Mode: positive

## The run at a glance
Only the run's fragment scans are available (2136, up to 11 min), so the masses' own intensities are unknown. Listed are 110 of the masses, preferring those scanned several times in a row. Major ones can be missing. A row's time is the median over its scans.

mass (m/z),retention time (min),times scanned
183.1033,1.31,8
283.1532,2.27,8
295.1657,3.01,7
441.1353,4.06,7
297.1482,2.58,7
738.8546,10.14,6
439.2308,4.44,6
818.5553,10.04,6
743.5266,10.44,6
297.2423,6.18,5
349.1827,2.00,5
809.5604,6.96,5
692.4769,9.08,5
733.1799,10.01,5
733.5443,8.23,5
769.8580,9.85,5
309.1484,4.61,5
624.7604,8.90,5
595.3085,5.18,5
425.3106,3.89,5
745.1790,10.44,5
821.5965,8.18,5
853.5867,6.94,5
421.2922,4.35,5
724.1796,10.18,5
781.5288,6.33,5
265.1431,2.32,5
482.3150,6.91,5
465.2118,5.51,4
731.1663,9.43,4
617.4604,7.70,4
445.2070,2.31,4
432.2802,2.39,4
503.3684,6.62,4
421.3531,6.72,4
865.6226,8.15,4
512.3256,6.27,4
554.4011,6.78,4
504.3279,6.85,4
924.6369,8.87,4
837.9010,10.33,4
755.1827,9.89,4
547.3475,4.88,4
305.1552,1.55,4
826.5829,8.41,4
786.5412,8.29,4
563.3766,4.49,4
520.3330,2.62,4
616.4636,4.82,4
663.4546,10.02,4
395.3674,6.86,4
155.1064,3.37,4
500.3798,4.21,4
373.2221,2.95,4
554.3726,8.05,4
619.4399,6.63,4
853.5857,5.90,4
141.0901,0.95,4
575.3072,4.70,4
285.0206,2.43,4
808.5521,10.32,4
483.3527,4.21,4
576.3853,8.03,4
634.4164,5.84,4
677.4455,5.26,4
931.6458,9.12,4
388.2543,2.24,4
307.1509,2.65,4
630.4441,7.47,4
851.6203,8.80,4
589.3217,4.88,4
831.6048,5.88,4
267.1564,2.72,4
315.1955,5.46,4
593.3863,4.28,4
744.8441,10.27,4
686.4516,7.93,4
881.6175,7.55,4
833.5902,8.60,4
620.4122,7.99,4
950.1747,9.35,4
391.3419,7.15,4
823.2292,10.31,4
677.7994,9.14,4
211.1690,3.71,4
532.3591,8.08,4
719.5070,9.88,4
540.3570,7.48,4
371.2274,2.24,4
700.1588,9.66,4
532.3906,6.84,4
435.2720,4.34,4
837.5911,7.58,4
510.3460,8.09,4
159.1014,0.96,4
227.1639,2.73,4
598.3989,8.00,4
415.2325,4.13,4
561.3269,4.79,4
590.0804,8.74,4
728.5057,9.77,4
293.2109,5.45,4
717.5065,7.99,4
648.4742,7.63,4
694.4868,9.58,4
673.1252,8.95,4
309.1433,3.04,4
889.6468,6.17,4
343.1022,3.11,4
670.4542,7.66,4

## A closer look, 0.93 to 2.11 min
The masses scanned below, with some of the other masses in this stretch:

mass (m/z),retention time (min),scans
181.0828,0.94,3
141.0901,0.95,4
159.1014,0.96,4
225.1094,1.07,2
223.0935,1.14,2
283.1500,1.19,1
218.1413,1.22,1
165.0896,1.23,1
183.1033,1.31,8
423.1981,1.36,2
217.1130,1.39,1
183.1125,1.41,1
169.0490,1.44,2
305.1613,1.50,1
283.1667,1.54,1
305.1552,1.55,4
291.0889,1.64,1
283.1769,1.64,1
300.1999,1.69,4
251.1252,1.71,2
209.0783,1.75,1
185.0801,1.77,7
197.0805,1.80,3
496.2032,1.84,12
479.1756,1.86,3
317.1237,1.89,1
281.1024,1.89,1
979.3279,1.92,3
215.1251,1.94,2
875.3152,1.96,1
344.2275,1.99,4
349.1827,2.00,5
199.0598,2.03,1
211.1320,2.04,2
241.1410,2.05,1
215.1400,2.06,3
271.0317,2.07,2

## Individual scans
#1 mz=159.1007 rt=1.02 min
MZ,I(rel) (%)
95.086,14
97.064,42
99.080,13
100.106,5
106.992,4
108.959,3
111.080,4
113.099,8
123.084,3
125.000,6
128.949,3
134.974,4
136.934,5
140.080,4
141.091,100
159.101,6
C8H15O3+; most likely C8H14O3 as [M+H]+. No structure assigned.
Structure candidates for C8H14O3 [M+H]+, most likely first: 7-keto-n-caprylic acid, CC(=O)CCCCCC(=O)O, p=0.10 | none of these, p=0.90
Peaks: 95.086 C7H11+ (loss of CH2O2 + H2O) | 97.064 C6H9O+ (loss of C2H6O2) | 99.080 C6H11O+ (loss of C2H4O2) | 111.080 C7H11O+ (loss of CH4O2) | 141.091 C8H13O2+ (loss of H2O) | 159.101 C8H15O3+ (precursor)

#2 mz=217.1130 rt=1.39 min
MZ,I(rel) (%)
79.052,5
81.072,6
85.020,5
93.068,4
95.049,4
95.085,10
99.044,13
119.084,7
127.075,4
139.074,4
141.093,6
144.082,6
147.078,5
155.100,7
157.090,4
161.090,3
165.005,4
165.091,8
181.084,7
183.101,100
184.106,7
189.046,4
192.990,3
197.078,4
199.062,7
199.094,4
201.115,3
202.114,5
Unknown.

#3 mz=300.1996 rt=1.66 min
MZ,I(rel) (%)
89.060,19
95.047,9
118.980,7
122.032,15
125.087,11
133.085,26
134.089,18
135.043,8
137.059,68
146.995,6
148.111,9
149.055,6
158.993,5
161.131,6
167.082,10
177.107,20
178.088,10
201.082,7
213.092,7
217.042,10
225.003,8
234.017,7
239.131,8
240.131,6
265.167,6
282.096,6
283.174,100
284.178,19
Tentative composition C16H30NO2S+. This scan alone may not settle the call.

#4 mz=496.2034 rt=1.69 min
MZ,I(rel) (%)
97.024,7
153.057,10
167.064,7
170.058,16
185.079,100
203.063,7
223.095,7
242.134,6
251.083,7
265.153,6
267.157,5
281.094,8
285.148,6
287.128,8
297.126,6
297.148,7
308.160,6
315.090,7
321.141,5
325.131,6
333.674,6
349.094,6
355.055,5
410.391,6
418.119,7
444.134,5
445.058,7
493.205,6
Composition C20H34NO13+; not identified further. This scan alone may not settle the call.

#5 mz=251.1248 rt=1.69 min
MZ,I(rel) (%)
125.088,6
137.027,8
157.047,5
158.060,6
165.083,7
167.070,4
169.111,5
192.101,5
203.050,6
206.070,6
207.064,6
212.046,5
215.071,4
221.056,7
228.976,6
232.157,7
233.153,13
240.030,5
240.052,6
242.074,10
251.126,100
Composition C12H20NaO4+; not identified further. This scan alone may not settle the call.

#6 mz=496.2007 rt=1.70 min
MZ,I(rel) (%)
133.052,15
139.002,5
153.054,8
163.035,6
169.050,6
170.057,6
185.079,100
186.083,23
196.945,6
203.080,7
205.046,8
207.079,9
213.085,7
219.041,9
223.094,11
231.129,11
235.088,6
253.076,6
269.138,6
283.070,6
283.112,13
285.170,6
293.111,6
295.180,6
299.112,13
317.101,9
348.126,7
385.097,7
Composition C20H34NO13+; not identified further. This scan alone may not settle the call. Some main peaks are unassigned, so the spectrum may be mixed.

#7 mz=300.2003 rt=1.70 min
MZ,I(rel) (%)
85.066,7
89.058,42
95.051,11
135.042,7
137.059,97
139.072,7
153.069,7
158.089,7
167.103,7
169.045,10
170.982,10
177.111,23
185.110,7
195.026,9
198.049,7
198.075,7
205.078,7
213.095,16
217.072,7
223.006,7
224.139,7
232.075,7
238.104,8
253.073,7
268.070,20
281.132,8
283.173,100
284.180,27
[M+NH4]+ of C12H26O7; a weak lead is Hexaethylene glycol, OCCOCCOCCOCCOCCOCCO or something close to it. This scan alone may not settle the call.
Structure candidates for C12H26O7 [M+NH4]+, most likely first: Hexaethylene glycol, OCCOCCOCCOCCOCCOCCO, p=0.36 | none of these, p=0.64
Peaks: 137.059 C8H9O2+ | 283.173 C12H27O7+ (loss of NH3)

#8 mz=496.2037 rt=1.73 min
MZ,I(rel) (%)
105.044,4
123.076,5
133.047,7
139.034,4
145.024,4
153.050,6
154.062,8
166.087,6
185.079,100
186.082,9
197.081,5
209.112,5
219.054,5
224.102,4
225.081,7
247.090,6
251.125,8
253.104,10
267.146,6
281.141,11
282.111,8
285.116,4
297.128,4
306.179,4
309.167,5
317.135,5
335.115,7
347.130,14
Tentative composition C20H34NO13+. Some main peaks are unassigned, so the spectrum may be mixed.

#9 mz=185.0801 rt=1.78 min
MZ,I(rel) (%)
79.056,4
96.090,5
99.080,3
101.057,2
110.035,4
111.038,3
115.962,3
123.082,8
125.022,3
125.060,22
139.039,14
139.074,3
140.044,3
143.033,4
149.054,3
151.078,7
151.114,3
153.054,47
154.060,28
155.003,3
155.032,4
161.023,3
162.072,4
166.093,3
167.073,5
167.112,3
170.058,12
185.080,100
[M+H]+ of C9H12O4; a weak lead is 3,4,5-Trimethoxyphenol, COc1cc(O)cc(OC)c1OC or something close to it. Class: Phenols. This scan alone may not settle the call.
Structure candidates for C9H12O4 [M+H]+, most likely first: 3,4,5-Trimethoxyphenol, COc1cc(O)cc(OC)c1OC, p=0.21 | 2,4,5-trimethoxyphenol, COc1cc(OC)c(OC)cc1O, p=0.05 | 2,3,5-trimethoxyphenol, COc1cc(O)c(OC)c(OC)c1, p=0.04 | none of these, p=0.70
Peaks: 99.080 C6H11O+ (loss of C3H2O3) | 125.022 C6H5O3+ (loss of C3H8O) | 125.060 C7H9O2+ (loss of C2H4O2) | 139.039 C7H7O3+ (loss of C2H6O) | 143.033 C6H7O4+ (loss of C3H6) | 153.054 C8H9O3+ (loss of CH4O) | 185.080 C9H13O4+ (precursor)

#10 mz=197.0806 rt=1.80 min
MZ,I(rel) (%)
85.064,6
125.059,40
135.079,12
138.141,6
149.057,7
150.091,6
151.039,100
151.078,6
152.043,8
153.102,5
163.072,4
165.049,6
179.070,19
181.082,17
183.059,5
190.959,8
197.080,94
C10H13O4+; most likely C10H12O4 as [M+H]+. No structure assigned. This scan alone may not settle the call.
Structure candidates for C10H12O4 [M+H]+, most likely first: beta-Hydroxypropiovanillone, COc1cc(C(=O)CCO)ccc1O, p=0.11 | none of these, p=0.89
Peaks: 85.064 C5H9O+ | 125.059 C7H9O2+ (loss of C3H4O2) | 151.039 C8H7O3+ (loss of C2H6O) | 179.070 C10H11O3+ (loss of H2O) | 197.080 C10H13O4+ (precursor)

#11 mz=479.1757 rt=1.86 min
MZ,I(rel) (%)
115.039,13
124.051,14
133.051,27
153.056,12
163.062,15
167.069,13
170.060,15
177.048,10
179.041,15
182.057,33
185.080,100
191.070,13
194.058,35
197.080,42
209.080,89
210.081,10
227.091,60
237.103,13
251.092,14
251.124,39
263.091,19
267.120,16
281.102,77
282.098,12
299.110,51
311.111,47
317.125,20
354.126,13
Likely Kelampayoside A, COc1cc(OC2OC(COC3OCC(O)(CO)C3O)C(O)C(O)C2O)cc(OC)c1OC or a close isomer (C20H30O13, [M+H]+). Class: Organooxygen compounds.
Structure candidates for C20H30O13 [M+H]+, most likely first: Kelampayoside A, COc1cc(OC2OC(COC3OCC(O)(CO)C3O)C(O)C(O)C2O)cc(OC)c1OC, p=0.23 | COc1cc(OC2OC(COC3OCC(O)C(O)C3O)C(O)C(O)C2O)cc(OC)c1OC, p=0.03 | none of these, p=0.74
Peaks: 115.039 C5H7O3+ | 124.051 C7H8O2+• | 167.069 C9H11O3+ | 182.057 C9H10O4+• | 185.080 C9H13O4+ | 191.070 C11H11O3+ | 197.080 C10H13O4+ | 209.080 C11H13O4+ | 227.091 C11H15O5+ | 251.092 C13H15O5+ | 263.091 C14H15O5+ | 281.102 C14H17O6+ | 311.111 C15H19O7+

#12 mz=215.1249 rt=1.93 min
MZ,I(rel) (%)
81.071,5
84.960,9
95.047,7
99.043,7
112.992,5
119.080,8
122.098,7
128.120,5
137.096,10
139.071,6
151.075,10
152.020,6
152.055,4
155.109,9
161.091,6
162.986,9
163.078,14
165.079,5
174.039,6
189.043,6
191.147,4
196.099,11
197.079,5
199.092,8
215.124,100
Tentative composition C7H15N6O2+. The call may need more than this one scan.

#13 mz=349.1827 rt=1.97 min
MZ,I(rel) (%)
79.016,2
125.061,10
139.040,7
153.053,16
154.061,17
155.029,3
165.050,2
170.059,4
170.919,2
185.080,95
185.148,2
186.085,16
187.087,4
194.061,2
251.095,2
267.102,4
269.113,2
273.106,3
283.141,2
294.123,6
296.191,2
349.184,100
[M+Na]+ of C14H30O8; a weak lead is heptaethylene glycol, OCCOCCOCCOCCOCCOCCOCCO or something close to it. This ion alone may not settle the call.
Peaks: 153.053 C8H9O3+ | 185.080 C9H13O4+ | 349.184 C14H30NaO8+ (precursor)

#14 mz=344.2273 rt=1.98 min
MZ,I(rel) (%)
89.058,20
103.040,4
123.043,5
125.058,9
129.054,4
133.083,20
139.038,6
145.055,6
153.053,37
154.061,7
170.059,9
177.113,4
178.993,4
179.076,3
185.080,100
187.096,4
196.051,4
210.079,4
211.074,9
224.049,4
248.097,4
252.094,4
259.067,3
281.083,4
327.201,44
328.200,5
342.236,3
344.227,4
Comes out with scan 13, and the two masses fit one molecule, C14H30O8, as [M+Na]+ there and [M+NH4]+ here. [M+NH4]+ of C14H30O8; best candidate, uncertain: heptaethylene glycol, OCCOCCOCCOCCOCCOCCOCCO. This scan alone may not settle the call.
Structure candidates for C14H30O8 [M+NH4]+, most likely first: heptaethylene glycol, OCCOCCOCCOCCOCCOCCOCCO, p=0.54 | none of these, p=0.46
Peaks: 123.043 C7H7O2+ | 129.054 C6H9O3+ | 139.038 C7H7O3+ | 177.113 C8H17O4+ | 185.080 C9H13O4+ | 327.201 C14H31O8+ (loss of NH3) | 344.227 C14H34NO8+ (precursor)

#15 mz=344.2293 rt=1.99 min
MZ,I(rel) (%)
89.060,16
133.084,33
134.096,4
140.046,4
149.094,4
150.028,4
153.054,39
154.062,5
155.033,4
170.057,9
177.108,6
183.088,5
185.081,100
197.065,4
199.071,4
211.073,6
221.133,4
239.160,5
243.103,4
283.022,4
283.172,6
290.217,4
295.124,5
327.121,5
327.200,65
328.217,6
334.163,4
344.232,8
Appears at about the same time as scan 13, and together they fit one molecule, C14H30O8, as [M+Na]+ there and [M+NH4]+ here. [M+NH4]+ of C14H30O8, probably heptaethylene glycol, OCCOCCOCCOCCOCCOCCOCCO. Class: Organooxygen compounds.
Structure candidates for C14H30O8 [M+NH4]+, most likely first: heptaethylene glycol, OCCOCCOCCOCCOCCOCCOCCO, p=0.85 | none of these, p=0.15
Peaks: 89.060 C4H9O2+ | 153.054 C8H9O3+ | 155.033 C7H7O4+ | 185.081 C9H13O4+ | 327.200 C14H31O8+ (loss of NH3)

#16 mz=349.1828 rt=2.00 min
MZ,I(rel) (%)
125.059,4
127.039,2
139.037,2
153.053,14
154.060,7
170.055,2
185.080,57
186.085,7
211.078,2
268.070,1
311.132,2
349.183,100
Comes out with scan 15, and the two masses fit one molecule, C14H30O8, as [M+NH4]+ there and [M+Na]+ here. Likely heptaethylene glycol, OCCOCCOCCOCCOCCOCCOCCO or a close isomer (C14H30O8, [M+Na]+). This ion alone may not settle the call.
Peaks: 125.059 C7H9O2+ | 185.080 C9H13O4+ | 349.183 C14H30NaO8+ (precursor)

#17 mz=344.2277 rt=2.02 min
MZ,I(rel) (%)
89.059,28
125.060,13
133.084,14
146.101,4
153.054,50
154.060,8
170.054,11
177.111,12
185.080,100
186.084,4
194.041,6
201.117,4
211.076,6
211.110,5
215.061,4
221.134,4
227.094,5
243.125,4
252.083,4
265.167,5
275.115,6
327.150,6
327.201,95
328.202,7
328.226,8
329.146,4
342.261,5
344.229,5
Comes out with scan 13, and together they fit one molecule, C14H30O8, as [M+Na]+ there and [M+NH4]+ here. [M+NH4]+ of C14H30O8; best candidate, uncertain: heptaethylene glycol, OCCOCCOCCOCCOCCOCCOCCO. This scan alone may not settle the call.
Structure candidates for C14H30O8 [M+NH4]+, most likely first: heptaethylene glycol, OCCOCCOCCOCCOCCOCCOCCO, p=0.54 | none of these, p=0.46
Peaks: 125.060 C7H9O2+ | 153.054 C8H9O3+ | 177.111 C8H17O4+ | 185.080 C9H13O4+ | 327.201 C14H31O8+ (loss of NH3) | 344.229 C14H34NO8+ (precursor)

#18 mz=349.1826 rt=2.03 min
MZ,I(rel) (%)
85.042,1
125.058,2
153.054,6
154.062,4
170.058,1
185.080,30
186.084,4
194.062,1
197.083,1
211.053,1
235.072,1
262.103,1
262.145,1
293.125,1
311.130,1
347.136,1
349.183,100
Appears at about the same time as scan 15, and together they fit one molecule, C14H30O8, as [M+NH4]+ there and [M+Na]+ here. [M+Na]+ of C14H30O8; best candidate, uncertain: heptaethylene glycol, OCCOCCOCCOCCOCCOCCOCCO. This ion alone may not settle the call.
Peaks: 125.058 C5H10NaO2+ | 153.054 C8H9O3+ | 154.062 C8H10O3+• | 185.080 C9H13O4+ | 349.183 C14H30NaO8+ (precursor)

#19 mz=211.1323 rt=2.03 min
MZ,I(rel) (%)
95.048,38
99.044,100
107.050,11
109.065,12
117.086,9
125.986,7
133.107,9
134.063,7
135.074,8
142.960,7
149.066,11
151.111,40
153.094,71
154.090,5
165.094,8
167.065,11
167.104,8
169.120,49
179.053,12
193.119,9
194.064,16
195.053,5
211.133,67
C12H19O3+; most likely C12H18O3 as [M+H]+. No structure assigned. This scan alone may not settle the call.
Peaks: 95.048 C6H7O+ | 99.044 C5H7O2+ | 107.050 C7H7O+ | 109.065 C7H9O+ | 151.111 C10H15O+ (loss of C2H4O2) | 211.133 C12H19O3+ (precursor)

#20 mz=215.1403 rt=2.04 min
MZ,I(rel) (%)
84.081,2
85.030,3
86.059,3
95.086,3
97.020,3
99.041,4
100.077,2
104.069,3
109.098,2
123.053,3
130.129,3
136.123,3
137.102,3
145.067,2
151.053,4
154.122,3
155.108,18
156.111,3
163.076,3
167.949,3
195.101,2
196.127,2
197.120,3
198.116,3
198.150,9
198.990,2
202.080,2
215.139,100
Low-mass fragments fit 154.122 C9H16NO+, 95.086 C7H11+, 84.081 C5H10N+.

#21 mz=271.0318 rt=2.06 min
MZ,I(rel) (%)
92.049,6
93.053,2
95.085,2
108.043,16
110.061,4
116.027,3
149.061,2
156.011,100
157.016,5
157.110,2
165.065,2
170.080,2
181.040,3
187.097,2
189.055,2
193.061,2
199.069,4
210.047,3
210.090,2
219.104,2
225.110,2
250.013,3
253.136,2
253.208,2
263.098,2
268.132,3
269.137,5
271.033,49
[M+H]+ of C9H10N4O2S2, probably sulfamethizole, Cc1nnc(NS(=O)(=O)c2ccc(N)cc2)s1. Class: Benzene and substituted derivatives.
Structure candidates for C9H10N4O2S2 [M+H]+, most likely first: sulfamethizole, Cc1nnc(NS(=O)(=O)c2ccc(N)cc2)s1, p=0.88 | none of these, p=0.12
Peaks: 92.049 C6H6N+ | 108.043 C4H4N4+• | 110.061 C6H8NO+ | 156.011 C6H6NO2S+ | 271.033 C9H11N4O2S2+ (precursor)

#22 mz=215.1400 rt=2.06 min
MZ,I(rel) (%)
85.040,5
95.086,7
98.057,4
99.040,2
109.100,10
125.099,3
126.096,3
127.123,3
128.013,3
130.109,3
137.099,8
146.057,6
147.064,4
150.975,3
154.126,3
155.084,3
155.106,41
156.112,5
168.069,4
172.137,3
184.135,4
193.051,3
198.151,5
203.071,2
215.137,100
Tentative composition C10H19N2O3+. This scan alone may not settle the call.
Structure candidates for C10H18N2O3 [M+H]+, most likely first: Dethiobiotin, CC1NC(=O)NC1CCCCCC(=O)O, p=0.18 | none of these, p=0.82
Peaks: 85.040 C3H5N2O+ | 95.086 C7H11+ | 109.100 C8H13+ | 127.123 C7H15N2+ (loss of C3H4O3) | 155.106 C9H15O2+ (loss of CH4N2O) | 215.137 C10H19N2O3+ (precursor)

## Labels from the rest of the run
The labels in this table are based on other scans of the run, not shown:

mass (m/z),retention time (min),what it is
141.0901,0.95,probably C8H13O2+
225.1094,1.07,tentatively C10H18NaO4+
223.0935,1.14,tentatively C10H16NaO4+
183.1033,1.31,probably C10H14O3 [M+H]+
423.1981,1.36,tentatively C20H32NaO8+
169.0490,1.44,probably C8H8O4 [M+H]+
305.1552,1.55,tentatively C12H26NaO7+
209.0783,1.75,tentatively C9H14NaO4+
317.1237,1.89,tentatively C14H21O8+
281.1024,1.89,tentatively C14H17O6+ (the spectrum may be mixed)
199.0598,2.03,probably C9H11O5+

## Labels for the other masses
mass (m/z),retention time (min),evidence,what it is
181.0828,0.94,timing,probably [M+Na]+ of the molecule that gives 159.1014 (C8H14O3)
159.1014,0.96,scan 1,probably C8H14O3 [M+H]+
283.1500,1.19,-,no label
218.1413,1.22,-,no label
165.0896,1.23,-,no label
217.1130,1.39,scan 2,no label
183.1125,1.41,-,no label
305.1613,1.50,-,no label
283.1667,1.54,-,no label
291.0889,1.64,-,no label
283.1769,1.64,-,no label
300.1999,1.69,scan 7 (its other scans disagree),"tentatively Hexaethylene glycol or an isomer, C12H26O7 [M+NH4]+, usually a lab contaminant"
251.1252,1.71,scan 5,probably C12H20NaO4+
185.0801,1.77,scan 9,"tentatively 3,4,5-Trimethoxyphenol or an isomer, C9H12O4 [M+H]+"
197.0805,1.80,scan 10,probably C10H12O4 [M+H]+
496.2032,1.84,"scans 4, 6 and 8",probably C20H34NO13+
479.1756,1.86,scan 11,"likely Kelampayoside A or an isomer, C20H30O13 [M+H]+"
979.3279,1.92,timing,probably [2M+Na]+ of the molecule that gives 479.1756 (likely Kelampayoside A or an isomer)
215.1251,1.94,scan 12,tentatively C7H15N6O2+
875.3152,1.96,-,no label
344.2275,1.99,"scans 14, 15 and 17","likely heptaethylene glycol, C14H30O8 [M+NH4]+, usually a lab contaminant"
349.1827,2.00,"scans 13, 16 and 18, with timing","probably [M+Na]+ of the molecule that gives 344.2275 (likely heptaethylene glycol), usually a lab contaminant"
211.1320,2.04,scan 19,probably C12H18O3 [M+H]+
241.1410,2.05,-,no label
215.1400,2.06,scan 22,tentatively C10H19N2O3+
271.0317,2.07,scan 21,"likely sulfamethizole, C9H10N4O2S2 [M+H]+, often an added standard"

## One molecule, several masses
- At 0.96 min, 2 masses probably come from one molecule, C8H14O3: 159.1014 [M+H]+ and 181.0828 [M+Na]+.
- At 1.86 min, 2 masses probably come from one molecule, likely Kelampayoside A or an isomer (C20H30O13): 479.1756 [M+H]+ and 979.3279 [2M+Na]+.
- At 1.99 min, 2 masses probably come from one molecule, likely heptaethylene glycol (C14H30O8), usually a lab contaminant: 344.2275 [M+NH4]+ and 349.1827 [M+Na]+.